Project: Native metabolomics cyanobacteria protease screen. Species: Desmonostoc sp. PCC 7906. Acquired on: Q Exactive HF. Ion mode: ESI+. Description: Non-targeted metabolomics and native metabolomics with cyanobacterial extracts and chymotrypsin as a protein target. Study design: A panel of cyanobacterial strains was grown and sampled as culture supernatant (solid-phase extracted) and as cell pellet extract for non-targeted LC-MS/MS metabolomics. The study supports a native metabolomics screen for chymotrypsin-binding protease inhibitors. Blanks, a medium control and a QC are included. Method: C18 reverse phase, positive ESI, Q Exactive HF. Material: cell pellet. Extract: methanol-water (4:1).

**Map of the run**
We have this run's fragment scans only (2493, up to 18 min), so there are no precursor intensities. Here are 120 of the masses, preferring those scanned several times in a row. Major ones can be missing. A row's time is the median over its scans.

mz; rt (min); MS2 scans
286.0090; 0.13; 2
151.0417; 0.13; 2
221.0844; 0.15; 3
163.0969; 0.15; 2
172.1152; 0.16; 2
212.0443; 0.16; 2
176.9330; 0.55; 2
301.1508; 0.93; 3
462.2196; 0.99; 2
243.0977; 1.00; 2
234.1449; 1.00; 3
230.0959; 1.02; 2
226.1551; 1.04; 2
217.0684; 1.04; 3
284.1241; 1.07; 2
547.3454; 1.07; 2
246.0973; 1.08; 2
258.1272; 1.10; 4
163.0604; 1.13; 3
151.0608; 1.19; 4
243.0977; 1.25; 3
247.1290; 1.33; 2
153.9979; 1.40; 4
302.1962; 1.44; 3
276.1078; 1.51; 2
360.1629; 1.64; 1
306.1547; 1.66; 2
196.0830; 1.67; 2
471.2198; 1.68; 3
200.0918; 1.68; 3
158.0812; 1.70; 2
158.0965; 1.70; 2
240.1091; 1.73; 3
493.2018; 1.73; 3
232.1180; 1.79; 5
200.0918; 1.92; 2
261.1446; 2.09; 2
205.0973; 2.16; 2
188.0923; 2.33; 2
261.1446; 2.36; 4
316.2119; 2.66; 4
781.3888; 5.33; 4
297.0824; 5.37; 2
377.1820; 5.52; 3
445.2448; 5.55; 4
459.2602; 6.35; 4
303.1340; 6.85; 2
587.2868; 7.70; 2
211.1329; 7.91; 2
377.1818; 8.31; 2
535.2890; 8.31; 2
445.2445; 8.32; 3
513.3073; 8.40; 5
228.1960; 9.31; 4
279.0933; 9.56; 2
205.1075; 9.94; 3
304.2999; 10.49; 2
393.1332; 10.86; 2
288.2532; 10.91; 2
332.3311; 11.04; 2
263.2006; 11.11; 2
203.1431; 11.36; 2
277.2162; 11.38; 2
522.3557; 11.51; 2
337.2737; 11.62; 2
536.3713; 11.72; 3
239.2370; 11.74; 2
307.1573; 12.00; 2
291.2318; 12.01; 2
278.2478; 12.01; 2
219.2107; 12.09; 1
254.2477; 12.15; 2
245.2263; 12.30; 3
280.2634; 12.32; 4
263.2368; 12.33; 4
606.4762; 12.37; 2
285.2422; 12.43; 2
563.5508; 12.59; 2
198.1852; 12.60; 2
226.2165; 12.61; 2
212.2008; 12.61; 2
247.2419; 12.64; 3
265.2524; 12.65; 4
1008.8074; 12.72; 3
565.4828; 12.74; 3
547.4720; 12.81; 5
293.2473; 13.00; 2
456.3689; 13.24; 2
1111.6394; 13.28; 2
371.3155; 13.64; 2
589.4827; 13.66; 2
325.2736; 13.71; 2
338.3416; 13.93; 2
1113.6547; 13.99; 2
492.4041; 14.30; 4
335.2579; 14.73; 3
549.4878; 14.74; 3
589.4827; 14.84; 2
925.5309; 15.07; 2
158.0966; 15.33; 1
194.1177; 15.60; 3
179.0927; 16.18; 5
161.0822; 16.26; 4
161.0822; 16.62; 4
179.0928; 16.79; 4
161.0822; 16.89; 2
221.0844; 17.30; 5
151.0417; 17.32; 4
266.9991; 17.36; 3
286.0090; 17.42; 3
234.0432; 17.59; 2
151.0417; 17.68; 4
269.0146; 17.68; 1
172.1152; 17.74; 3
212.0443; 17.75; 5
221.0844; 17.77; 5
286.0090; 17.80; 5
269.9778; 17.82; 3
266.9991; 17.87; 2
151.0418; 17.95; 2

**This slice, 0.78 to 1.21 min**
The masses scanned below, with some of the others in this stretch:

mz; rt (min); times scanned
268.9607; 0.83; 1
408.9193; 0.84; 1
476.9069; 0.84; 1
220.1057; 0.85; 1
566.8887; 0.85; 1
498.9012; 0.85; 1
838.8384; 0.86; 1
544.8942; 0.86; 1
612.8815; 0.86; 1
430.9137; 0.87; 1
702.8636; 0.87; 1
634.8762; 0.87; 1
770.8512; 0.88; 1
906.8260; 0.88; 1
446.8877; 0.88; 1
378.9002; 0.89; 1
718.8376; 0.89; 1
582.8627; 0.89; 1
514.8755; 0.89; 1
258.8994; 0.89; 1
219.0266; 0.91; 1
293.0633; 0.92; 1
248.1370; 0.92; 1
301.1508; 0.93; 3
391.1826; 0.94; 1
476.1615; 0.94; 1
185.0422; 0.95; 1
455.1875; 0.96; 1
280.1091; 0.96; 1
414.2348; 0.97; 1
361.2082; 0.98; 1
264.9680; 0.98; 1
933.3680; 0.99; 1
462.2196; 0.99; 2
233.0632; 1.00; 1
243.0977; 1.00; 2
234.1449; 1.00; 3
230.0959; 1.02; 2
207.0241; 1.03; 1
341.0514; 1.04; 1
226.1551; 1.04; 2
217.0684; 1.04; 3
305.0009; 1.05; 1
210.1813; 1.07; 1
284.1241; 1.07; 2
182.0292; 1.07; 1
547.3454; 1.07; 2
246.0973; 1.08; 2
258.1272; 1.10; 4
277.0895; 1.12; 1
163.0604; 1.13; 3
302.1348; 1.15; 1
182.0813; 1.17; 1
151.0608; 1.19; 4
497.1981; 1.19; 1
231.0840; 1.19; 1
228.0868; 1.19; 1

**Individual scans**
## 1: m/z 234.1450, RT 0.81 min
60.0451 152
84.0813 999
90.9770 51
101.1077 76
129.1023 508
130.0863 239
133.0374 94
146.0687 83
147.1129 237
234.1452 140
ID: [M+H]+ of C9H19N3O4; probably Seryl-lysine, NCCCCC(NC(=O)C(N)CO)C(=O)O or a near isomer. (p = 0.77). Class: Carboxylic acids and derivatives.
Annotated peaks:
  234.1452: C9H20N3O4+ (precursor)
  147.1129: C6H15N2O2+
  130.0863: C6H12NO2+
  129.1023: C6H13N2O+
  101.1077: C5H13N2+
  84.0813: C5H10N+
  60.0451: C2H6NO+

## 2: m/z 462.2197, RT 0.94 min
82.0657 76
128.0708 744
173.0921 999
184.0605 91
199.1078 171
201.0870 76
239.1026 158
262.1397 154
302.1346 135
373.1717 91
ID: Tentatively Ala-gamma-Glu-meso-Dap-Ala, CC(N)C(=O)NC(CCC(=O)NC(CCCC(N)C(=O)O)C(=O)NC(C)C(=O)O)C(=O)O or a related isomer (C18H31N5O9, [M+H]+). (p = 0.65). Class: Carboxylic acids and derivatives.
Annotated peaks:
  262.1397: C10H20N3O5+
  239.1026: C11H15N2O4+
  201.0870: C8H13N2O4+
  199.1078: C9H15N2O3+
  184.0605: C8H10NO4+
  173.0921: C7H13N2O3+
  128.0708: C6H10NO2+
  82.0657: C5H8N+

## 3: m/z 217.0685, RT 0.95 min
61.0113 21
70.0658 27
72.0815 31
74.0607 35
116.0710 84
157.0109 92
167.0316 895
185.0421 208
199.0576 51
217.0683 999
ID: Likely formula C7H14O6 ([M+Na]+, ion C7H14NaO6+). (p = 0.93).
Annotated peaks:
  217.0683: C7H14NaO6+ (precursor)
  199.0576: C7H12NaO5+
  185.0421: C6H10NaO5+
  157.0109: C4H6NaO5+

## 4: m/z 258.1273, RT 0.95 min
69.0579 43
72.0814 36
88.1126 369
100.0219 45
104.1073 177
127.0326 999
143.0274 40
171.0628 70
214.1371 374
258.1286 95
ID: Mass differences fit CO2 to 214.1371. Fragments with one fitting formula: 104.1073 C5H14NO+, 88.1126 C5H14N+. No formula scored well. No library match.

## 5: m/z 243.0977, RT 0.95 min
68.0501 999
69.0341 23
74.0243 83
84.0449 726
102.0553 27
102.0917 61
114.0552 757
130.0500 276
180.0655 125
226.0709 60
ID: [M+H]+ of C10H14N2O5, probably C#CCC(NC(=O)CCC(N)C(=O)O)C(=O)O. (p = 0.73). Class: Carboxylic acids and derivatives.
Candidates for C10H14N2O5 [M+H]+, with the chance of each:
  C#CCC(NC(=O)CCC(N)C(=O)O)C(=O)O 73%
  not listed 27%
Annotated peaks:
  226.0709: C10H12NO5+
  180.0655: C9H10NO3+
  130.0500: C5H8NO3+ (*C(=O)CCC(N)C(=O)O)
  114.0552: C5H8NO2+ (*NC(CC#C)C(=O)O)
  102.0917: C5H12NO+
  84.0449: C4H6NO+
  74.0243: C2H4NO2+
  68.0501: C4H6N+

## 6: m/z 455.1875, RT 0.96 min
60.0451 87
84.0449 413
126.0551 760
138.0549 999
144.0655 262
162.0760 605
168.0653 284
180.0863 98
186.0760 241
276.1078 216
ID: [M+H]+ of C17H30N2O12: (NAG)(MUR)-None, CC(=O)NC1C(OC2C(CO)OC(O)C(N)C2OC(C)C(=O)O)OC(CO)C(O)C1O, or an isomer much like it. (p = 0.91). Class: Organooxygen compounds.
Annotated peaks:
  276.1078: C11H18NO7+
  186.0760: C8H12NO4+
  180.0863: C6H14NO5+
  168.0653: C8H10NO3+
  162.0760: C6H12NO4+
  144.0655: C6H10NO3+
  138.0549: C7H8NO2+
  126.0551: C6H8NO2+
  84.0449: C4H6NO+
  60.0451: C2H6NO+

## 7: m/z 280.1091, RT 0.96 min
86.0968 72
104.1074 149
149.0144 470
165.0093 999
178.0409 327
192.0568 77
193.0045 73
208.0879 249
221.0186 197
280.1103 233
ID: Fragments with one fitting formula: 86.0968 C5H12N+. No formula scored well. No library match.

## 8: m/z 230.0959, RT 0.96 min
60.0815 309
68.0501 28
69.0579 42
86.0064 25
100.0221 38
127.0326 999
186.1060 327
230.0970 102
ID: Ergothioneine, C9H16N3O2S, [M]+, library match (level 2). SMILES C[N+](C)(C)C(Cc1c[nH]c(=S)[nH]1)C(=O)O. (Carboxylic acids and derivatives).
Annotated peaks:
  230.0970: C9H16N3O2S+ (precursor)
  186.1060: C8H16N3S+
  127.0326: C5H7N2S+
  100.0221: C4H6NS+
  86.0064: C3H4NS+
  68.0501: C4H6N+
  60.0815: C3H10N+ protonated trimethylamine

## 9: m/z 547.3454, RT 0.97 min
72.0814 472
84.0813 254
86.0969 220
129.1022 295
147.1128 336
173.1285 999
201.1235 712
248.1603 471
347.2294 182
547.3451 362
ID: Likely formula C24H46N6O8 ([M+H]+, ion C24H47N6O8+). (p = 0.99). Class: Carboxylic acids and derivatives.
Annotated peaks:
  547.3451: C24H47N6O8+ (precursor)
  347.2294: C15H31N4O5+
  201.1235: C9H17N2O3+
  173.1285: C8H17N2O2+
  147.1128: C6H15N2O2+
  129.1022: C6H13N2O+
  86.0969: C5H12N+
  84.0813: C5H10N+
  72.0814: C4H10N+

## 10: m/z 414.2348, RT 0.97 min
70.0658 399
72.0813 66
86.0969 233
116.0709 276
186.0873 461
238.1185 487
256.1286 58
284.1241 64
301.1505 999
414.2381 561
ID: Ion formula probably C18H32N5O6+. (p = 0.76).
Annotated peaks:
  414.2381: C18H32N5O6+ (precursor)
  284.1241: C12H18N3O5+
  238.1185: C11H16N3O3+
  186.0873: C7H12N3O3+
  116.0709: C5H10NO2+
  86.0969: C5H12N+
  72.0813: C4H10N+
  70.0658: C4H8N+

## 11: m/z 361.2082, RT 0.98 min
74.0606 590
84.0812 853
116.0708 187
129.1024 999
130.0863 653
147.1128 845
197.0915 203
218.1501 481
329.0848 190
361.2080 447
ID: Likely formula C15H28N4O6 ([M+H]+, ion C15H29N4O6+). (p = 0.80).
Candidates for C15H28N4O6 [M+H]+, with the chance of each:
  aspartylvalyllysine, CC(C)C(NC(=O)C(N)CC(=O)O)C(=O)NC(CCCCN)C(=O)O 16%
  not listed 84%
Annotated peaks:
  361.2080: C15H29N4O6+ (precursor)
  218.1501: C9H20N3O3+
  147.1128: C6H15N2O2+
  130.0863: C6H12NO2+
  129.1024: C6H13N2O+
  116.0708: C5H10NO2+
  84.0812: C5H10N+
  74.0606: C3H8NO+

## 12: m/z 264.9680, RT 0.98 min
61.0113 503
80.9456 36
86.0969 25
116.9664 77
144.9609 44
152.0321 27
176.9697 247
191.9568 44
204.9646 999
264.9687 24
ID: Likely inorganic or metal-containing ion. (p = 0.80)

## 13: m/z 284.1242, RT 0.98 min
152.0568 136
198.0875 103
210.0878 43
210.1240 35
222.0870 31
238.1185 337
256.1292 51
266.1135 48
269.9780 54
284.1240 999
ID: The ion is C12H18N3O5+. This ion alone may not settle the call. (p = 0.96).
Annotated peaks:
  284.1240: C12H18N3O5+ (precursor)
  266.1135: C12H16N3O4+
  256.1292: C11H18N3O4+
  238.1185: C11H16N3O3+
  210.1240: C10H16N3O2+
  210.0878: C9H12N3O3+
  198.0875: C8H12N3O3+

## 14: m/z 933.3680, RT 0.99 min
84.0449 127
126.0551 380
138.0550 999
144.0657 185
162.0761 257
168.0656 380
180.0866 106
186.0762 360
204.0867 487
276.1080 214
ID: Ion formula probably C36H61N4O24+. (p = 0.51).
Annotated peaks:
  276.1080: C11H18NO7+
  204.0867: C8H14NO5+
  186.0762: C8H12NO4+
  180.0866: C6H14NO5+
  168.0656: C8H10NO3+
  162.0761: C6H12NO4+
  144.0657: C6H10NO3+
  138.0550: C7H8NO2+
  126.0551: C6H8NO2+
  84.0449: C4H6NO+

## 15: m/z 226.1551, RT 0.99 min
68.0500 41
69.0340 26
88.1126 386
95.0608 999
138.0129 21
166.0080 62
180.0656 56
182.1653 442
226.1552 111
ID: The ion is C11H20N3O2+. (p = 0.98).
Annotated peaks:
  226.1552: C11H20N3O2+ (precursor)
  182.1653: C10H20N3+
  95.0608: C5H7N2+
  88.1126: C5H14N+
  68.0500: C4H6N+

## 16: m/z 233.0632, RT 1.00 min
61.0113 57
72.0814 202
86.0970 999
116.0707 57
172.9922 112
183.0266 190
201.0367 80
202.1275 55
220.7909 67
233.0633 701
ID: No formula scored well. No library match.

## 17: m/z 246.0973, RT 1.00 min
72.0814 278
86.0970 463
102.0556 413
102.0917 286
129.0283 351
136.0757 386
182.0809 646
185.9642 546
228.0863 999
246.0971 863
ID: The ion is C10H16NO6+. (p = 0.99).
Annotated peaks:
  246.0971: C10H16NO6+ (precursor)
  182.0809: C9H12NO3+
  136.0757: C8H10NO+
  102.0917: C5H12NO+
  102.0556: C4H8NO2+
  86.0970: C5H12N+
  72.0814: C4H10N+

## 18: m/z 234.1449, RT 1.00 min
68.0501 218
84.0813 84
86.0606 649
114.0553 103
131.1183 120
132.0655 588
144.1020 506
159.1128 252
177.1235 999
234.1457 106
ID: The ion is C9H20N3O4+. (p = 0.96). Class: Carboxylic acids and derivatives.
Annotated peaks:
  234.1457: C9H20N3O4+ (precursor)
  177.1235: C7H17N2O3+
  159.1128: C7H15N2O2+
  144.1020: C7H14NO2+
  132.0655: C5H10NO3+
  131.1183: C6H15N2O+
  114.0553: C5H8NO2+
  86.0606: C4H8NO+
  84.0813: C5H10N+
  68.0501: C4H6N+

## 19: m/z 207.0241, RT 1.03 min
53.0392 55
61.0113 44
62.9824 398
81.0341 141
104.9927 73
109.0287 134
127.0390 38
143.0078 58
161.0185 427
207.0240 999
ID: Mass differences fit CH2O2 to 161.0185, CH2O2 + H2O to 143.0078. Fragments with one fitting formula: 81.0341 C5H5O+, 53.0392 C4H5+. No formula scored well. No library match.

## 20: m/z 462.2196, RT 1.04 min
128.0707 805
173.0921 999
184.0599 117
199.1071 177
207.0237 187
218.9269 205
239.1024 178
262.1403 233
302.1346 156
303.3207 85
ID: Tentatively Ala-gamma-Glu-meso-Dap-Ala, CC(N)C(=O)NC(CCC(=O)NC(CCCC(N)C(=O)O)C(=O)NC(C)C(=O)O)C(=O)O or a related isomer (C18H31N5O9, [M+H]+). (p = 0.63). Class: Carboxylic acids and derivatives.
Annotated peaks:
  262.1403: C10H20N3O5+
  199.1071: C7H13N5O2+•
  184.0599: C6H8N4O3+•
  173.0921: C7H13N2O3+
  128.0707: C6H10NO2+

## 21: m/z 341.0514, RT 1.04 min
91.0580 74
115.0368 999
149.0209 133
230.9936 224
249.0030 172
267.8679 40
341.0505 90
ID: [M+Na]+ of C9H18O10S; probably O=S(=O)(O)CC1OC(OCC(O)CO)C(O)C(O)C1O or a near isomer. (p = 0.70).
Annotated peaks:
  341.0505: C9H18NaO10S+ (precursor)
  115.0368: C3H8NaO3+
  91.0580: C4H11S+

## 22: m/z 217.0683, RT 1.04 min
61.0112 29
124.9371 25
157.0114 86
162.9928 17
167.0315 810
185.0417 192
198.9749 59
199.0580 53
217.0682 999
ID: Likely formula C7H14O6 ([M+Na]+, ion C7H14NaO6+). (p = 0.92).
Annotated peaks:
  217.0682: C7H14NaO6+ (precursor)
  199.0580: C7H12NaO5+
  185.0417: C6H10NaO5+
  157.0114: C4H6NaO5+

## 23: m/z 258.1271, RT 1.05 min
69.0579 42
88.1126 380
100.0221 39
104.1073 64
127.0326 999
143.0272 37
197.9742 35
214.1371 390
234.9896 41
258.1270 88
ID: Mass differences fit CO2 to 214.1371. Fragments with one fitting formula: 104.1073 C5H14NO+, 88.1126 C5H14N+. No formula scored well. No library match.

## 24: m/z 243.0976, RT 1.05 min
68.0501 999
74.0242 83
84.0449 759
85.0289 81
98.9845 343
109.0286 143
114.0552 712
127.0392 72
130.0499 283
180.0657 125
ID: [M+H]+ of C10H14N2O5, probably C#CCC(NC(=O)CCC(N)C(=O)O)C(=O)O. (p = 0.72). Class: Carboxylic acids and derivatives.
Candidates for C10H14N2O5 [M+H]+, with the chance of each:
  C#CCC(NC(=O)CCC(N)C(=O)O)C(=O)O 72%
  not listed 28%
Annotated peaks:
  180.0657: C9H10NO3+
  130.0499: C5H8NO3+ (*C(=O)CCC(N)C(=O)O)
  127.0392: C6H7O3+
  114.0552: C5H8NO2+ (*NC(CC#C)C(=O)O)
  109.0286: C6H5O2+
  85.0289: C4H5O2+
  84.0449: C4H6NO+
  74.0242: C2H4NO2+
  68.0501: C4H6N+

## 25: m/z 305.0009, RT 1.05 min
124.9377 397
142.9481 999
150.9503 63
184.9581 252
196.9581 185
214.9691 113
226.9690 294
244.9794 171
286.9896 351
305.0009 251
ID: Likely inorganic or metal-containing ion. (p = 0.80)

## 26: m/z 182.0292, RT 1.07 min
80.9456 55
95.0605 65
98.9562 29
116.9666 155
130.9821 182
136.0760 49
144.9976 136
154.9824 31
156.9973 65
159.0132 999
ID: Likely inorganic or metal-containing ion. A better scan would help confirm this. (p = 0.78)

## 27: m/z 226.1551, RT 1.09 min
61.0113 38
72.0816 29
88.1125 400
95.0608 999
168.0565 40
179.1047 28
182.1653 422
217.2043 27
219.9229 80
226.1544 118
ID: [M+H]+ of C11H19N3O2; best candidate, uncertain: CCCC(C)NC(Cc1cnc[nH]1)C(=O)O. (p = 0.56). Class: Carboxylic acids and derivatives.
Candidates for C11H19N3O2 [M+H]+, with the chance of each:
  CCCC(C)NC(Cc1cnc[nH]1)C(=O)O 56%
  3-(1H-imidazol-5-yl)-2-(pentylamino)propanoic acid, CCCCCNC(Cc1cnc[nH]1)C(=O)O 17%
  not listed 27%
Annotated peaks:
  226.1544: C11H20N3O2+ (precursor)
  182.1653: C10H20N3+
  95.0608: C5H7N2+
  88.1125: C5H14N+

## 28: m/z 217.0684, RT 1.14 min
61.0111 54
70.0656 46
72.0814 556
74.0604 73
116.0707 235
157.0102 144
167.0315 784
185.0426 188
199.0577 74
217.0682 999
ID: Ion formula probably C7H14NaO6+. The call may need more than this one scan. (p = 0.81).
Annotated peaks:
  217.0682: C7H14NaO6+ (precursor)
  199.0577: C7H12NaO5+
  185.0426: C6H10NaO5+

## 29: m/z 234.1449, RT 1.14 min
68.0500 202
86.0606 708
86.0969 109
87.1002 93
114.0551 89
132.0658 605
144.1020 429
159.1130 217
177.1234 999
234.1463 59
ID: The ion is C9H20N3O4+. (p = 0.96). Class: Carboxylic acids and derivatives.
Annotated peaks:
  234.1463: C9H20N3O4+ (precursor)
  177.1234: C7H17N2O3+
  159.1130: C7H15N2O2+
  144.1020: C7H14NO2+
  132.0658: C5H10NO3+
  114.0551: C5H8NO2+
  86.0969: C5H12N+
  86.0606: C4H8NO+
  68.0500: C4H6N+

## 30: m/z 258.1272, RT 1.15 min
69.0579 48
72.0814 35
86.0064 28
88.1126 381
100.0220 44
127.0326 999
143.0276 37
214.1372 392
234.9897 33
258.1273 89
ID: Mass differences fit CO2 to 214.1372. Fragments with one fitting formula: 88.1126 C5H14N+. No formula scored well. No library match.

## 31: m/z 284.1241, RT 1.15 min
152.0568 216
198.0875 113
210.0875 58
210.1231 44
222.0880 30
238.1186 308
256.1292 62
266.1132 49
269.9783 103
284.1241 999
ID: Ion formula probably C12H18N3O5+. This ion alone may not settle the call. (p = 0.86).
Annotated peaks:
  284.1241: C12H18N3O5+ (precursor)
  256.1292: C11H18N3O4+
  238.1186: C11H16N3O3+
  222.0880: C10H12N3O3+
  210.0875: C9H12N3O3+
  198.0875: C8H12N3O3+
  152.0568: C4H10NO5+

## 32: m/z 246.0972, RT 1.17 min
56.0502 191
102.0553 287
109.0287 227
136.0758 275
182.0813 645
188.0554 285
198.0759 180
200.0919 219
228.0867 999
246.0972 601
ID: The ion is C10H16NO6+. (p = 0.99).
Annotated peaks:
  246.0972: C10H16NO6+ (precursor)
  228.0867: C10H14NO5+
  200.0919: C9H14NO4+
  198.0759: C9H12NO4+
  188.0554: C7H10NO5+
  182.0813: C9H12NO3+
  136.0758: C8H10NO+
  109.0287: C6H5O2+
  102.0553: C4H8NO2+
  56.0502: C3H6N+

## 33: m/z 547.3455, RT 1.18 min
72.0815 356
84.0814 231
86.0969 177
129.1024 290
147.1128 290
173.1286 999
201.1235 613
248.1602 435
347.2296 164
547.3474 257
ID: Likely formula C24H46N6O8 ([M+H]+, ion C24H47N6O8+). (p = 0.99). Class: Carboxylic acids and derivatives.
Annotated peaks:
  547.3474: C24H47N6O8+ (precursor)
  347.2296: C15H31N4O5+
  201.1235: C9H17N2O3+
  173.1286: C8H17N2O2+
  147.1128: C6H15N2O2+
  129.1024: C6H13N2O+
  86.0969: C5H12N+
  84.0814: C5H10N+
  72.0815: C4H10N+

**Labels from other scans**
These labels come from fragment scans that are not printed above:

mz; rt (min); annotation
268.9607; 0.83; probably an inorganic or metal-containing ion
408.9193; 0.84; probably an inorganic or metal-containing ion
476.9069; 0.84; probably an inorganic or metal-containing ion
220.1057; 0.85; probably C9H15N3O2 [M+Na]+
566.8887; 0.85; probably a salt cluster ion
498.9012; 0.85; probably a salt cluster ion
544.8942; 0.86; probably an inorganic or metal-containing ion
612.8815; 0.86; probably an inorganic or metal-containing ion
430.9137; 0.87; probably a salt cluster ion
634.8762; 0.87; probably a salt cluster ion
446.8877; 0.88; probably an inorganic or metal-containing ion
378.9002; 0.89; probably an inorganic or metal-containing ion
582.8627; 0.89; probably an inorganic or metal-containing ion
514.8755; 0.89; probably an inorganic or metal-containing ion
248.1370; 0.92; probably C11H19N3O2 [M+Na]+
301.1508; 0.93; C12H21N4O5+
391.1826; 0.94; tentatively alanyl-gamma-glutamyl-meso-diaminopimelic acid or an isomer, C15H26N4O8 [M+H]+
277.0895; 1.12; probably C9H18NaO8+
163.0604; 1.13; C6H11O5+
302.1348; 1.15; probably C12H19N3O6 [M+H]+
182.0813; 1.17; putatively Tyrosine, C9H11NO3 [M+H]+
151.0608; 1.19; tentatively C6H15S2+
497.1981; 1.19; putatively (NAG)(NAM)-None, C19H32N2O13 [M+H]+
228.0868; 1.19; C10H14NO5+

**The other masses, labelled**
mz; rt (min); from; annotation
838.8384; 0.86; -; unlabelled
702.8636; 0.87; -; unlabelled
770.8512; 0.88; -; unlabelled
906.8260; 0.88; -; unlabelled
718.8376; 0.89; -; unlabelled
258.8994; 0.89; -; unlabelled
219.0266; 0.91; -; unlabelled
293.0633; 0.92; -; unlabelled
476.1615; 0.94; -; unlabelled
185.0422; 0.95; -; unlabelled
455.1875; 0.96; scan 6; (NAG)(MUR)-None or an isomer, C17H30N2O12 [M+H]+
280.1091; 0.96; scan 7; unlabelled
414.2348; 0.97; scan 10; tentatively C18H32N5O6+
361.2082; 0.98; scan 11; probably C15H28N4O6 [M+H]+
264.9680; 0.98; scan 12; probably an inorganic or metal-containing ion
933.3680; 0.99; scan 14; tentatively C36H61N4O24+
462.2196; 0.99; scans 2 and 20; tentatively Ala-gamma-Glu-meso-Dap-Ala or an isomer, C18H31N5O9 [M+H]+
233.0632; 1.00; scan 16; unlabelled
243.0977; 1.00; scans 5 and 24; likely C#CCC(NC(=O)CCC(N)C(=O)O)C(=O)O, C10H14N2O5 [M+H]+
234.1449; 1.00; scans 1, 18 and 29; likely Seryl-lysine or an isomer, C9H19N3O4 [M+H]+
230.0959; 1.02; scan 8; putatively Ergothioneine, C9H16N3O2S [M]+
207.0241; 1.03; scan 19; unlabelled
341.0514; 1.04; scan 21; likely O=S(=O)(O)CC1OC(OCC(O)CO)C(O)C(O)C1O or an isomer, C9H18O10S [M+Na]+
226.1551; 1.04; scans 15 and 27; tentatively CCCC(C)NC(Cc1cnc[nH]1)C(=O)O, C11H19N3O2 [M+H]+
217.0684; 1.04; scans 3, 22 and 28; probably C7H14O6 [M+Na]+
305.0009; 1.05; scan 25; probably an inorganic or metal-containing ion
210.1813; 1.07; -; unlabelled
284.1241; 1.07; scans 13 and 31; probably C12H18N3O5+
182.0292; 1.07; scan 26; probably an inorganic or metal-containing ion
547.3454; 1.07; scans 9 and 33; probably C24H46N6O8 [M+H]+
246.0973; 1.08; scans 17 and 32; C10H16NO6+
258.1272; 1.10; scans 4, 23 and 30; unlabelled
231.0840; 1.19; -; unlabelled